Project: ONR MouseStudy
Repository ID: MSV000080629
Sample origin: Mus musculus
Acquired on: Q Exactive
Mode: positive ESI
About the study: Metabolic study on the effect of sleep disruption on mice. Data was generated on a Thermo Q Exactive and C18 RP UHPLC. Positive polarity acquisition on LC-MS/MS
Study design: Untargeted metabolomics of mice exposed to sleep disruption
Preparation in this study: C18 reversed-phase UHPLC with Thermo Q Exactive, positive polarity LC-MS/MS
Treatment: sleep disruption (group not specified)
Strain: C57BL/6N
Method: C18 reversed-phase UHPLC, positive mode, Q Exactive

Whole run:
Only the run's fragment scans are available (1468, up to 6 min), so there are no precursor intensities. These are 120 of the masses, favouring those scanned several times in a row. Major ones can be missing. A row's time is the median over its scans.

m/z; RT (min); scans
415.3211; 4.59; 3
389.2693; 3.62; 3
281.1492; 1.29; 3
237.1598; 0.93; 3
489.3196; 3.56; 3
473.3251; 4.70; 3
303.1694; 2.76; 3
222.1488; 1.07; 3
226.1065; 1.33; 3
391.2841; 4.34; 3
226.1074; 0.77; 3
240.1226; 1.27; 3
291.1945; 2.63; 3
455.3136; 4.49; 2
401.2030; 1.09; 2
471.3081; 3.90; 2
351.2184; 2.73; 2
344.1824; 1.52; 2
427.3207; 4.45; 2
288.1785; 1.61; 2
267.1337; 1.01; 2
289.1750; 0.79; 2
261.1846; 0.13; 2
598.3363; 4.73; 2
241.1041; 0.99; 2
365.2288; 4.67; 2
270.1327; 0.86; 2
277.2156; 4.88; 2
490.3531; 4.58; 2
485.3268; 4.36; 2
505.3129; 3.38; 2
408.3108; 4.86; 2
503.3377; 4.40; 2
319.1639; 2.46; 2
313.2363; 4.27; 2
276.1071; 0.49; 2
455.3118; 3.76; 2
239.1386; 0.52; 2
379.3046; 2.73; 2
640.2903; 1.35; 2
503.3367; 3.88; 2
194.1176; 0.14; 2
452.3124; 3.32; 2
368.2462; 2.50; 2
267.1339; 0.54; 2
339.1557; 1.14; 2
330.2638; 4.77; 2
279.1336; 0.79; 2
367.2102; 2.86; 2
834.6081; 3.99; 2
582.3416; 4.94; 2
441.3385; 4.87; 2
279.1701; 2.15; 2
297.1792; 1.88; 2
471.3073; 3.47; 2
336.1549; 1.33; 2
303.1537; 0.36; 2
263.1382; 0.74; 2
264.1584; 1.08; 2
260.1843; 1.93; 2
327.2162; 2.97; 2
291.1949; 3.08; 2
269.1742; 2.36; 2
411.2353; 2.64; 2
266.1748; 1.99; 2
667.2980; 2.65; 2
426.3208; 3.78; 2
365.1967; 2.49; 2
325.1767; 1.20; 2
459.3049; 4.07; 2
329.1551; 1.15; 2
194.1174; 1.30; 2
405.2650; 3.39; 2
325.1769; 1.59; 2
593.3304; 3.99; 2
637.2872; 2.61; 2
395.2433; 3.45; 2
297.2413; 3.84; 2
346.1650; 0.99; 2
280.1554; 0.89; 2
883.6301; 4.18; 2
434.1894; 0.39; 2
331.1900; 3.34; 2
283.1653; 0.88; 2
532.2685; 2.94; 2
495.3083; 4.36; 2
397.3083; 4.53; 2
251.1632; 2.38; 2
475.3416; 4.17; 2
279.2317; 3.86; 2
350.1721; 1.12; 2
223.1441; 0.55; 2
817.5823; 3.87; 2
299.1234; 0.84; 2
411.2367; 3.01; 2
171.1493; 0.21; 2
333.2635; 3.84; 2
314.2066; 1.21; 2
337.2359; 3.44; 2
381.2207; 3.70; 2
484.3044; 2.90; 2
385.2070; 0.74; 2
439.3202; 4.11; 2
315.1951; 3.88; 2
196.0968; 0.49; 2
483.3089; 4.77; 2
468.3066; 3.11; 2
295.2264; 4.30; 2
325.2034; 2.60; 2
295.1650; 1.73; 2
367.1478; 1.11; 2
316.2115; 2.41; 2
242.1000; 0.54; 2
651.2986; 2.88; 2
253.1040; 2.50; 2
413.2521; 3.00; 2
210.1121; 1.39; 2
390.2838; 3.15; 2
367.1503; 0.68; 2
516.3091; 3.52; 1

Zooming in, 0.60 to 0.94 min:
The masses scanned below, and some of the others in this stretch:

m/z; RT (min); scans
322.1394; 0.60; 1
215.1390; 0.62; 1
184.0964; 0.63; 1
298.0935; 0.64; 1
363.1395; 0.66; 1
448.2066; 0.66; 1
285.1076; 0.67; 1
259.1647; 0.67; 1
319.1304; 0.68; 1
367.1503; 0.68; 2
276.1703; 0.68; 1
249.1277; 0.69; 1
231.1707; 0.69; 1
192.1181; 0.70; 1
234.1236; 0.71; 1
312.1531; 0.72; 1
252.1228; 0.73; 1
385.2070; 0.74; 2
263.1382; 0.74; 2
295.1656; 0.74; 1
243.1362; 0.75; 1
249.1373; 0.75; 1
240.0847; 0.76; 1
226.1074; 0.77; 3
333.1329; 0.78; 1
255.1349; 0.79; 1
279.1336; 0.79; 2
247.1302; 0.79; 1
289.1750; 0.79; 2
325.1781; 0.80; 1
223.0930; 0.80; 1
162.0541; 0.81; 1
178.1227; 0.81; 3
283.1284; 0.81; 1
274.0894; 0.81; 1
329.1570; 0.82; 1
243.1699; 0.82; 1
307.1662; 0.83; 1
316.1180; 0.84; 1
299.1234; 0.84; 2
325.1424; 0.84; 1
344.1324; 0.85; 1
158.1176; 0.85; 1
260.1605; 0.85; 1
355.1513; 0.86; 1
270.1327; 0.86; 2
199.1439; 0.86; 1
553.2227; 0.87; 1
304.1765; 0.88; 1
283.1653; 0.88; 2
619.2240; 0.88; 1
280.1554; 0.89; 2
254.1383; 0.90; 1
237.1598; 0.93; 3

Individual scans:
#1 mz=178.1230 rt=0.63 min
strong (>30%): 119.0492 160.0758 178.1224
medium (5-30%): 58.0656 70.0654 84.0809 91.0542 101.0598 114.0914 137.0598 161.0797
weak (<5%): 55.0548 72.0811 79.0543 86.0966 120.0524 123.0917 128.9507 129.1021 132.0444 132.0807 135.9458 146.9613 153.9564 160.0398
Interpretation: Composition C11H16NO+; not identified further. Confidence 0.99.
Candidates for C11H16NO [M]+, with the chance of each: (2-formylphenyl)methyl-trimethylazanium, C[N+](C)(C)Cc1ccccc1C=O: 0.40; trimethyl(phenacyl)azanium, C[N+](C)(C)CC(=O)c1ccccc1: 0.23; none of these: 0.37
Peaks: 178.1224 C11H16NO+ (precursor); 132.0807 C9H10N+ (loss of C2H6O); 119.0492 C8H7O+ (loss of C3H9N); 114.0914 C6H12NO+ (loss of C5H4); 91.0542 C7H7+ (loss of C4H9NO); 86.0966 C5H12N+ (loss of C6H4O); 84.0809 C5H10N+ (loss of C6H6O); 79.0543 C6H7+ (loss of C5H9NO); 72.0811 C4H10N+; 70.0654 C4H8N+; 58.0656 C3H8N+; 55.0548 C4H7+

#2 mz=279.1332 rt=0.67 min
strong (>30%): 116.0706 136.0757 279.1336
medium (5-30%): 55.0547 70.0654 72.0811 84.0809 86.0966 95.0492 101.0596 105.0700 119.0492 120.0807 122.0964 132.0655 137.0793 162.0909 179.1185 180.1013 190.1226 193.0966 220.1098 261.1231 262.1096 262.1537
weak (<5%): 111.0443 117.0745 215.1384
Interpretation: C14H18N2O4, [M+H]+: tyrosyl-proline or an isomer (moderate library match). NC(Cc1ccc(O)cc1)C(=O)N1CCCC1C(=O)O.
Peaks: 279.1336 C14H19N2O4+ (precursor); 136.0757 C8H10NO+; 132.0655 C5H10NO3+; 120.0807 C8H10N+; 119.0492 C8H7O+; 116.0706 C5H10NO2+; 86.0966 C5H12N+; 84.0809 C5H10N+; 72.0811 C4H10N+; 70.0654 C4H8N+

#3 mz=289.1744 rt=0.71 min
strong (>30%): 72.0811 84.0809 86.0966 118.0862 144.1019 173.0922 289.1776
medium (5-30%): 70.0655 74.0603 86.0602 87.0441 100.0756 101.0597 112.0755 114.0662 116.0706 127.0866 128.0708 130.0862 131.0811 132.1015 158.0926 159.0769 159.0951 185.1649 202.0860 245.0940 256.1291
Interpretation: Best ion formula, uncertain: C13H25N2O5+. This scan alone may not settle the call. Confidence 0.54.
Peaks: 289.1776 C13H25N2O5+ (precursor); 256.1291 C13H20O5+•; 185.1649 C10H21N2O+; 173.0922 C7H13N2O3+; 159.0769 C6H11N2O3+; 144.1019 C7H14NO2+; 132.1015 C6H14NO2+; 131.0811 C5H11N2O2+; 130.0862 C6H12NO2+; 128.0708 C6H10NO2+; 127.0866 C6H11N2O+; 118.0862 C5H12NO2+; 116.0706 C5H10NO2+; 112.0755 C6H10NO+; 101.0597 C5H9O2+; 100.0756 C5H10NO+; 87.0441 C4H7O2+; 86.0966 C5H12N+; 86.0602 C4H8NO+; 84.0809 C5H10N+; 74.0603 C3H8NO+; 72.0811 C4H10N+; 70.0655 C4H8N+

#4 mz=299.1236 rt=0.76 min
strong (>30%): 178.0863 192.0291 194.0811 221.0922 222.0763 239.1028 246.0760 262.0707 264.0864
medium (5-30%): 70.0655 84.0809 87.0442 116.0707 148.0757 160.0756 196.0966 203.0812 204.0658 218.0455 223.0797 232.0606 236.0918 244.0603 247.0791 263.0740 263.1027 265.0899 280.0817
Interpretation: Best ion formula, uncertain: C13H19N2O6+. This scan alone may not settle the call. Confidence 0.86.
Peaks: 264.0864 C13H14NO5+ (loss of H2O + NH3); 263.1027 C13H15N2O4+ (loss of 2 H2O); 246.0760 C13H12NO4+ (loss of 2 H2O + NH3); 239.1028 C11H15N2O4+ (loss of C2H4O2); 236.0918 C12H14NO4+ (loss of CH5NO2); 232.0606 C12H10NO4+; 222.0763 C11H12NO4+ (loss of C2H7NO2); 221.0922 C11H13N2O3+ (loss of C2H6O3); 218.0455 C11H8NO4+; 204.0658 C11H10NO3+; 203.0812 C11H11N2O2+; 196.0966 C10H14NO3+; 194.0811 C10H12NO3+; 178.0863 C10H12NO2+; 160.0756 C10H10NO+; 148.0757 C9H10NO+; 116.0707 C5H10NO2+; 87.0442 C4H7O2+; 84.0809 C5H10N+; 70.0655 C4H8N+

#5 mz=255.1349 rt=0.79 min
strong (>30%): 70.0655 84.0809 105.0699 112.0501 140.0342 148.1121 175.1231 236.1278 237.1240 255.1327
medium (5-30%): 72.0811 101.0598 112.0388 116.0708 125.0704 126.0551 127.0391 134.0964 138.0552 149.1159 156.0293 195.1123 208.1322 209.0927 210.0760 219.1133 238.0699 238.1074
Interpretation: Best ion formula, uncertain: C12H19N2O4+. Another ion of the same compound would help confirm this. Confidence 0.81.
Peaks: 255.1327 C12H19N2O4+ (precursor); 238.1074 C12H16NO4+ (loss of NH3); 237.1240 C12H17N2O3+ (loss of H2O); 219.1133 C12H15N2O2+ (loss of 2 H2O); 210.0760 C10H12NO4+ (loss of C2H7N); 209.0927 C10H13N2O3+ (loss of C2H6O); 195.1123 C10H15N2O2+ (loss of C2H4O2); 175.1231 C11H15N2+ (loss of CH4O4); 156.0293 C6H6NO4+ (loss of C6H13N); 148.1121 C10H14N+; 140.0342 C6H6NO3+; 138.0552 C7H8NO2+; 134.0964 C9H12N+; 127.0391 C6H7O3+; 126.0551 C6H8NO2+; 125.0704 C6H9N2O+; 116.0708 C5H10NO2+; 112.0388 C5H6NO2+; 105.0699 C8H9+; 101.0598 C5H9O2+; 84.0809 C5H10N+; 72.0811 C4H10N+; 70.0655 C4H8N+

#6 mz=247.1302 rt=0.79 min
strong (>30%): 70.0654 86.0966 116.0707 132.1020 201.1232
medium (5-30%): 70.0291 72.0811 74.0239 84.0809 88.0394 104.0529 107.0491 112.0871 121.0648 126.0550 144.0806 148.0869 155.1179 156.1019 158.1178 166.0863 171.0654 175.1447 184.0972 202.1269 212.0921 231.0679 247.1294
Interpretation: Ion C10H19N2O5+, likely [M+H]+ of C10H18N2O5; structure open. Confidence 0.99. Class: Carboxylic acids and derivatives.
Candidates for C10H18N2O5 [M+H]+, with the chance of each: Asp-Ile, CCC(C)C(NC(=O)C(N)CC(=O)O)C(=O)O: 0.10; aspartylleucine, CC(C)CC(NC(=O)C(N)CC(=O)O)C(=O)O: 0.06; none of these: 0.84
Peaks: 247.1294 C10H19N2O5+ (precursor); 212.0921 C10H14NO4+ (loss of H2O + NH3); 201.1232 C9H17N2O3+ (loss of CH2O2); 184.0972 C9H14NO3+ (loss of CH5NO2); 175.1447 C8H19N2O2+ (loss of C2O3); 171.0654 C8H11O4+ (loss of C2H8N2O); 166.0863 C9H12NO2+; 158.1178 C8H16NO2+ (loss of C2H3NO3); 156.1019 C8H14NO2+ (loss of C2H5NO3); 155.1179 C8H15N2O+ (loss of C2H4O4); 132.1020 C6H14NO2+; 126.0550 C6H8NO2+; 121.0648 C8H9O+; 116.0707 C5H10NO2+; 107.0491 C7H7O+; 88.0394 C3H6NO2+; 86.0966 C5H12N+; 84.0809 C5H10N+; 74.0239 C2H4NO2+; 72.0811 C4H10N+; 70.0654 C4H8N+; 70.0291 C3H4NO+

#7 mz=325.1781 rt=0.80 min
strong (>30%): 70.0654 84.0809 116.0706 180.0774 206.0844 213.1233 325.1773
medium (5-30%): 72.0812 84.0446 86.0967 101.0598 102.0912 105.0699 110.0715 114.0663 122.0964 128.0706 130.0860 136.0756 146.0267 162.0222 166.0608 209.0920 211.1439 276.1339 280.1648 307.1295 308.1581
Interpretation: By mass alone: 122.0964 C8H12N+, 116.0706 C5H10NO2+, 105.0699 C8H9+, 101.0598 C5H9O2+, 86.0967 C5H12N+, 84.0809 C5H10N+, 84.0446 C4H6NO+, 72.0812 C4H10N+, 70.0654 C4H8N+. Commonly read as 86.0967 (leucine or isoleucine immonium), 84.0809 (lysine or pipecolate immonium), 70.0654 (proline immonium), though other structures fit.

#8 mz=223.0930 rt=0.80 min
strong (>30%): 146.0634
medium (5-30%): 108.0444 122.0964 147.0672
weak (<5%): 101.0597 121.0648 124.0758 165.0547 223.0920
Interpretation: Candidate ion formulas, none certain: C8H19N2OS2+, score 0.22.

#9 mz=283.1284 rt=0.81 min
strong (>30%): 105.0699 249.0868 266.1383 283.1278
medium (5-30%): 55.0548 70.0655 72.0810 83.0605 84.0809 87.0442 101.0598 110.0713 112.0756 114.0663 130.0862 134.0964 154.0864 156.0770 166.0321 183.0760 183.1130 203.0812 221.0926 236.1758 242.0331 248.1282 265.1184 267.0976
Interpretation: Best ion formula, uncertain: C13H19N2O5+. The call may need more than this one scan. Confidence 0.61.
Peaks: 283.1278 C13H19N2O5+ (precursor); 267.0976 C12H15N2O5+ (loss of CH4); 265.1184 C13H17N2O4+ (loss of H2O); 249.0868 C12H13N2O4+; 221.0926 C11H13N2O3+ (loss of C2H6O2); 203.0812 C11H11N2O2+; 183.1130 C9H15N2O2+; 183.0760 C8H11N2O3+; 154.0864 C8H12NO2+; 134.0964 C9H12N+; 130.0862 C6H12NO2+; 112.0756 C6H10NO+; 105.0699 C8H9+; 101.0598 C5H9O2+; 87.0442 C4H7O2+; 84.0809 C5H10N+; 83.0605 C4H7N2+; 72.0810 C4H10N+; 70.0655 C4H8N+; 55.0548 C4H7+

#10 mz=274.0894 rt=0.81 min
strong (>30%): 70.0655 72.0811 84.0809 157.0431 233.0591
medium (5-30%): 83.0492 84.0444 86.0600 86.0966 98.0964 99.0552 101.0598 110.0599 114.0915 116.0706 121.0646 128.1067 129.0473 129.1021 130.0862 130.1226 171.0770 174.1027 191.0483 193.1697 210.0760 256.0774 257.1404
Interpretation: By mass alone: 116.0706 C5H10NO2+, 114.0915 C6H12NO+, 101.0598 C5H9O2+, 99.0552 C4H7N2O+, 86.0966 C5H12N+, 86.0600 C4H8NO+, 84.0809 C5H10N+, 84.0444 C4H6NO+, 83.0492 C5H7O+, 72.0811 C4H10N+, 70.0655 C4H8N+. Commonly read as 86.0966 (leucine or isoleucine immonium), 84.0809 (lysine or pipecolate immonium), 70.0655 (proline immonium), though other structures fit.

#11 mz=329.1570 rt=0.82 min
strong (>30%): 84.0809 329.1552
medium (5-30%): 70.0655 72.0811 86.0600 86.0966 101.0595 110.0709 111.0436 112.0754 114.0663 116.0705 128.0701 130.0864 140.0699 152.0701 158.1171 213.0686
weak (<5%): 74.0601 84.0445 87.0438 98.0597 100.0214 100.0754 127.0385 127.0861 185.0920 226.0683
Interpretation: Candidate ion formulas, none certain: C12H21N6O5+, score 0.20. By mass alone: 130.0864 C6H12NO2+, 116.0705 C5H10NO2+, 110.0709 C5H8N3+, 87.0438 C4H7O2+, 86.0966 C5H12N+, 86.0600 C4H8NO+, 84.0809 C5H10N+, 84.0445 C4H6NO+, 74.0601 C3H8NO+, 72.0811 C4H10N+, 70.0655 C4H8N+. Commonly read as 110.0709 (histidine immonium), 86.0966 (leucine or isoleucine immonium), 84.0809 (lysine or pipecolate immonium), though other structures fit.

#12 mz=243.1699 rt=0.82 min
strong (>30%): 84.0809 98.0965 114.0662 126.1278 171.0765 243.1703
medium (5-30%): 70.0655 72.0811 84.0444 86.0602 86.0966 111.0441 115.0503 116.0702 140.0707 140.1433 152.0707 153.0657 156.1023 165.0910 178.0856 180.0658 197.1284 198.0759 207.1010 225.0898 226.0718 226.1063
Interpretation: Ion C12H23N2O3+, likely [M+H]+ of C12H22N2O3; structure open. Confidence 0.74.
Peaks: 243.1703 C12H23N2O3+ (precursor); 197.1284 C10H17N2O2+ (loss of C2H6O); 171.0765 C7H11N2O3+ (loss of C5H12); 165.0910 C10H13O2+; 156.1023 C8H14NO2+ (loss of C4H9NO); 140.1433 C9H18N+; 140.0707 C7H10NO2+; 126.1278 C8H16N+; 115.0503 C4H7N2O2+; 111.0441 C6H7O2+; 98.0965 C6H12N+; 86.0966 C5H12N+; 86.0602 C4H8NO+; 84.0809 C5H10N+; 84.0444 C4H6NO+; 72.0811 C4H10N+; 70.0655 C4H8N+

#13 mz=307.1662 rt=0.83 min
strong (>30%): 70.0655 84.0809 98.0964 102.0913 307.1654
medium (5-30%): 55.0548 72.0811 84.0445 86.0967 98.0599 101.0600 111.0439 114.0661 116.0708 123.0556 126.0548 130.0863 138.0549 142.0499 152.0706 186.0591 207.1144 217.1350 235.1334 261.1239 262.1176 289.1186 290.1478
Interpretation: Best ion formula, uncertain: C16H23N2O4+. This scan alone may not settle the call. Confidence 0.87.
Peaks: 307.1654 C16H23N2O4+ (precursor); 261.1239 C14H17N2O3+ (loss of C2H6O); 235.1334 C14H19O3+ (loss of C2H4N2O); 152.0706 C8H10NO2+; 142.0499 C6H8NO3+; 138.0549 C7H8NO2+; 130.0863 C6H12NO2+; 126.0548 C6H8NO2+; 123.0556 C6H7N2O+; 116.0708 C5H10NO2+; 111.0439 C6H7O2+; 102.0913 C5H12NO+; 101.0600 C5H9O2+; 98.0964 C6H12N+; 98.0599 C5H8NO+; 86.0967 C5H12N+; 84.0809 C5H10N+; 84.0445 C4H6NO+; 72.0811 C4H10N+; 70.0655 C4H8N+; 55.0548 C4H7+

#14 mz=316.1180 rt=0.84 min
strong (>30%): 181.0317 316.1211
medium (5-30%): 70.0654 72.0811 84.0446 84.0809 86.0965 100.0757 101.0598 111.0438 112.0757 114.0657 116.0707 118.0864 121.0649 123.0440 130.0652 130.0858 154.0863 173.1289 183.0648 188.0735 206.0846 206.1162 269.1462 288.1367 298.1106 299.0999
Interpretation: By mass alone: 154.0863 C8H12NO2+, 130.0652 C9H8N+, 121.0649 C8H9O+, 118.0864 C5H12NO2+, 116.0707 C5H10NO2+, 114.0657 C4H8N3O+, 112.0757 C6H10NO+, 101.0598 C5H9O2+, 100.0757 C5H10NO+, 86.0965 C5H12N+, 84.0809 C5H10N+, 84.0446 C4H6NO+, 72.0811 C4H10N+, 70.0654 C4H8N+. Commonly read as 130.0652 (indole methylene), 86.0965 (leucine or isoleucine immonium), 84.0809 (lysine or pipecolate immonium), though other structures fit.

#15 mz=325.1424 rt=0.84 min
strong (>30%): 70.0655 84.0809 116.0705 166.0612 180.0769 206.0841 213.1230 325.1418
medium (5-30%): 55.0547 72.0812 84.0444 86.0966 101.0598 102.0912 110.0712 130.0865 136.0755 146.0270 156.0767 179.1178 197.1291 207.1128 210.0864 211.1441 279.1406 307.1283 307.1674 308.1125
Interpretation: Candidate ion formulas, none certain: C15H22ClN4O2+, score 0.16. By mass alone: 156.0767 C6H10N3O2+, 130.0865 C6H12NO2+, 116.0705 C5H10NO2+, 110.0712 C5H8N3+, 101.0598 C5H9O2+, 86.0966 C5H12N+, 84.0809 C5H10N+, 84.0444 C4H6NO+, 72.0812 C4H10N+, 70.0655 C4H8N+, 55.0547 C4H7+. Commonly read as 86.0966 (leucine or isoleucine immonium), 84.0809 (lysine or pipecolate immonium), 70.0655 (proline immonium), though other structures fit.

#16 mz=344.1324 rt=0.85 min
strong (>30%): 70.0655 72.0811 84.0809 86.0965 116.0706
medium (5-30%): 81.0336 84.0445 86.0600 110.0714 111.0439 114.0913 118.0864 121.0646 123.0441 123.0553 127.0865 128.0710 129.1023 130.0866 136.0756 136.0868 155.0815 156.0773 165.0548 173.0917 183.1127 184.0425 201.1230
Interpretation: By mass alone: 173.0917 C7H13N2O3+, 136.0868 C7H10N3+, 130.0866 C6H12NO2+, 129.1023 C6H13N2O+, 128.0710 C6H10NO2+, 118.0864 C5H12NO2+, 116.0706 C5H10NO2+, 86.0965 C5H12N+, 86.0600 C4H8NO+, 84.0809 C5H10N+, 84.0445 C4H6NO+, 81.0336 C5H5O+, 72.0811 C4H10N+, 70.0655 C4H8N+. Commonly read as 86.0965 (leucine or isoleucine immonium), 84.0809 (lysine or pipecolate immonium), 84.0445 (glutamate or glutamine fragment), though other structures fit.

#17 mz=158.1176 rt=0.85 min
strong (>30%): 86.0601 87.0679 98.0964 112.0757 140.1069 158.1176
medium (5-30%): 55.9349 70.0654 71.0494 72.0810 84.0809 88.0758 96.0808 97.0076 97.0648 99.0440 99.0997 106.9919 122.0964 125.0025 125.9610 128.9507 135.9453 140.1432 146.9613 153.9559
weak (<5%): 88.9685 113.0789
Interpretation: Ion C8H16NO2+, likely [M+H]+ of C8H15NO2; structure open. Confidence 0.74.
Peaks: 158.1176 C8H16NO2+ (precursor); 140.1069 C8H14NO+ (loss of H2O); 122.0964 C8H12N+ (loss of 2 H2O); 112.0757 C6H10NO+ (loss of C2H6O); 99.0440 C5H7O2+ (loss of C3H9N); 98.0964 C6H12N+ (loss of C2H4O2); 97.0648 C6H9O+ (loss of C2H7NO); 96.0808 C6H10N+ (loss of C2H6O2); 88.0758 C4H10NO+ (loss of C4H6O); 86.0601 C4H8NO+ (loss of C4H8O); 84.0809 C5H10N+ (loss of C3H6O2); 72.0810 C4H10N+ (loss of C4H6O2); 71.0494 C4H7O+ (loss of C4H9NO); 70.0654 C4H8N+ (loss of C4H8O2)

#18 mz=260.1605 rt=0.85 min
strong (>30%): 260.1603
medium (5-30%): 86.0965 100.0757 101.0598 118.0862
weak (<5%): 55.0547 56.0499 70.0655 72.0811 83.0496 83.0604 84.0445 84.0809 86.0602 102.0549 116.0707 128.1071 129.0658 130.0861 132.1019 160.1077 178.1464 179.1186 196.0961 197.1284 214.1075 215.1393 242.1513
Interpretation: Composition C11H22N3O4+; not identified further. Confidence 0.95.
Peaks: 260.1603 C11H22N3O4+ (precursor); 215.1393 C10H19N2O3+ (loss of CH3NO); 214.1075 C10H16NO4+ (loss of CH6N2); 197.1284 C10H17N2O2+ (loss of CH5NO2); 196.0961 C10H14NO3+; 179.1186 C10H15N2O+; 160.1077 C6H14N3O2+; 132.1019 C6H14NO2+; 130.0861 C6H12NO2+; 129.0658 C5H9N2O2+; 128.1071 C7H14NO+; 118.0862 C5H12NO2+; 116.0707 C5H10NO2+; 102.0549 C4H8NO2+; 101.0598 C5H9O2+; 100.0757 C5H10NO+; 86.0965 C5H12N+; 86.0602 C4H8NO+; 84.0809 C5H10N+; 84.0445 C4H6NO+; 83.0604 C4H7N2+; 83.0496 C5H7O+; 72.0811 C4H10N+; 70.0655 C4H8N+; 56.0499 C3H6N+; 55.0547 C4H7+

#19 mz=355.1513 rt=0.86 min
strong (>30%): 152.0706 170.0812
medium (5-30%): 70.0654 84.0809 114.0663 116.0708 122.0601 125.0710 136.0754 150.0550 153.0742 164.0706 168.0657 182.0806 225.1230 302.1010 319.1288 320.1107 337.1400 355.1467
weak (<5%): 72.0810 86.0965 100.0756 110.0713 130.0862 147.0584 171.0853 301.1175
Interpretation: Ion C16H23N2O7+, likely [M+H]+ of C16H22N2O7; structure open. Confidence 0.81.
Peaks: 355.1467 C16H23N2O7+ (precursor); 337.1400 C16H21N2O6+ (loss of H2O); 319.1288 C16H19N2O5+ (loss of 2 H2O); 302.1010 C16H16NO5+ (loss of 2 H2O + NH3); 301.1175 C16H17N2O4+ (loss of 3 H2O); 225.1230 C11H17N2O3+; 182.0806 C9H12NO3+; 170.0812 C8H12NO3+; 168.0657 C8H10NO3+; 164.0706 C9H10NO2+; 152.0706 C8H10NO2+; 150.0550 C8H8NO2+; 136.0754 C8H10NO+; 130.0862 C6H12NO2+; 125.0710 C6H9N2O+; 122.0601 C7H8NO+; 116.0708 C5H10NO2+; 100.0756 C5H10NO+; 86.0965 C5H12N+; 84.0809 C5H10N+; 72.0810 C4H10N+; 70.0654 C4H8N+

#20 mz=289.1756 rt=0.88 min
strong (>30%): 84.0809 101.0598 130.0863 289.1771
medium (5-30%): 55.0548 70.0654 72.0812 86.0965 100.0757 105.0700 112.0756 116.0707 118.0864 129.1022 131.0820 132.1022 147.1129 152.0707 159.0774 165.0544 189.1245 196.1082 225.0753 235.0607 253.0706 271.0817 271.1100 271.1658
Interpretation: Best ion formula, uncertain: C13H25N2O5+. Confidence 0.78. Class: Carboxylic acids and derivatives.
Candidates for C13H24N2O5 [M+H]+, with the chance of each: CC(=O)NCCCCC(NC(=O)OC(C)(C)C)C(=O)O: 0.07; 7-[[(1S)-5-amino-1-carboxypentyl]amino]-7-oxoheptanoic acid, NCCCCC(NC(=O)CCCCCC(=O)O)C(=O)O (in silico): 0.06; none of these: 0.87
Peaks: 289.1771 C13H25N2O5+ (precursor); 271.1658 C13H23N2O4+ (loss of H2O); 159.0774 C6H11N2O3+; 152.0707 C8H10NO2+; 147.1129 C6H15N2O2+; 132.1022 C6H14NO2+; 131.0820 C5H11N2O2+; 130.0863 C6H12NO2+; 129.1022 C6H13N2O+; 118.0864 C5H12NO2+; 116.0707 C5H10NO2+; 112.0756 C6H10NO+; 105.0700 C8H9+; 101.0598 C5H9O2+; 100.0757 C5H10NO+; 86.0965 C5H12N+; 84.0809 C5H10N+; 72.0812 C4H10N+; 70.0654 C4H8N+; 55.0548 C4H7+

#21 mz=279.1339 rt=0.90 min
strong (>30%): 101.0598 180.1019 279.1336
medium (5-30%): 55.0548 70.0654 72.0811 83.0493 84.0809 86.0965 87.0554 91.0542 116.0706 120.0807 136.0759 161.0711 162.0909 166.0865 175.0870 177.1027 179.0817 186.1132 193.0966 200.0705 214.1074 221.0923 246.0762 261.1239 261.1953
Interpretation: Best ion formula, uncertain: C14H19N2O4+. Confidence 0.73. Class: Carboxylic acids and derivatives. This scan alone may not settle the call.
Peaks: 279.1336 C14H19N2O4+ (precursor); 261.1239 C14H17N2O3+ (loss of H2O); 221.0923 C11H13N2O3+ (loss of C3H6O); 214.1074 C10H16NO4+ (loss of C4H3N); 200.0705 C12H10NO2+; 193.0966 C10H13N2O2+ (loss of C4H6O2); 186.1132 C9H16NO3+ (loss of C5H3NO); 180.1019 C10H14NO2+ (loss of C4H5NO2); 179.0817 C9H11N2O2+; 177.1027 C10H13N2O+; 175.0870 C10H11N2O+; 166.0865 C9H12NO2+; 162.0909 C10H12NO+; 161.0711 C9H9N2O+; 136.0759 C8H10NO+; 120.0807 C8H10N+; 116.0706 C5H10NO2+; 101.0598 C5H9O2+; 91.0542 C7H7+; 87.0554 C3H7N2O+; 86.0965 C5H12N+; 84.0809 C5H10N+; 83.0493 C5H7O+; 72.0811 C4H10N+; 70.0654 C4H8N+; 55.0548 C4H7+

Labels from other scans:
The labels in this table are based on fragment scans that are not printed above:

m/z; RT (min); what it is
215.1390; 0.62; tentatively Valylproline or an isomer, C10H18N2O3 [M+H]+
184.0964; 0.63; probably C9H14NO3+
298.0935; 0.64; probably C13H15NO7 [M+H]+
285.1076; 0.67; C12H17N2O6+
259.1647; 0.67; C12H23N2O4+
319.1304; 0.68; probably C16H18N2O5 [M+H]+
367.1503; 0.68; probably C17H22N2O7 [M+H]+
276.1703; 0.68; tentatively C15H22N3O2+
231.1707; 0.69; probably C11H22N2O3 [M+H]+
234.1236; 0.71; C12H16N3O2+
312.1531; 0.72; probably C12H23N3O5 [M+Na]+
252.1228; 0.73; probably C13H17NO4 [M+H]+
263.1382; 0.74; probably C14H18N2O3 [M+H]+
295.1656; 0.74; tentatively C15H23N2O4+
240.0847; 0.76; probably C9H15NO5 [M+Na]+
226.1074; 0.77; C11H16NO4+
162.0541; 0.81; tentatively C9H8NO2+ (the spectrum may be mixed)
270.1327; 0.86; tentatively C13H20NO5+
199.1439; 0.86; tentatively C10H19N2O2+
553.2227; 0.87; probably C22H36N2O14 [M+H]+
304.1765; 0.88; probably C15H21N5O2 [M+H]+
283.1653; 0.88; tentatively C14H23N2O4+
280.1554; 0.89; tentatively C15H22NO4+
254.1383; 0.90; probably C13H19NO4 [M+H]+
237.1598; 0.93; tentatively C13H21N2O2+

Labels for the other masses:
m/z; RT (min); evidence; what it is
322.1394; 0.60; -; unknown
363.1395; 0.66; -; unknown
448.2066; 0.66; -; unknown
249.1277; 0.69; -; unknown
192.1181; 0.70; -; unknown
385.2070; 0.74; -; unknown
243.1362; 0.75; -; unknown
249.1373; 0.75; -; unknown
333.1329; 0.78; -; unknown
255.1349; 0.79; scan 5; tentatively C12H19N2O4+
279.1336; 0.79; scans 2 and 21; tentatively tyrosyl-proline or an isomer, C14H18N2O4 [M+H]+
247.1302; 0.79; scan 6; probably C10H18N2O5 [M+H]+
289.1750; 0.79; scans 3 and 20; tentatively C13H25N2O5+
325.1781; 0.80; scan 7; unknown
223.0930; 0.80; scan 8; unknown
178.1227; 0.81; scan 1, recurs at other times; C11H16NO+ (perhaps background, or a peak's tail)
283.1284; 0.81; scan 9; tentatively C13H19N2O5+
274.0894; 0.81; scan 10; unknown
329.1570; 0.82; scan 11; unknown
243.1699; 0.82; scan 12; probably C12H22N2O3 [M+H]+
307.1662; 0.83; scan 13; tentatively C16H23N2O4+
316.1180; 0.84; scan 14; unknown
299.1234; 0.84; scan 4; tentatively C13H19N2O6+
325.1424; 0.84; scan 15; unknown
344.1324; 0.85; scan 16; unknown
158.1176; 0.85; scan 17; probably C8H15NO2 [M+H]+
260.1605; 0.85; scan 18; C11H22N3O4+
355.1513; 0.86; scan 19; probably C16H22N2O7 [M+H]+
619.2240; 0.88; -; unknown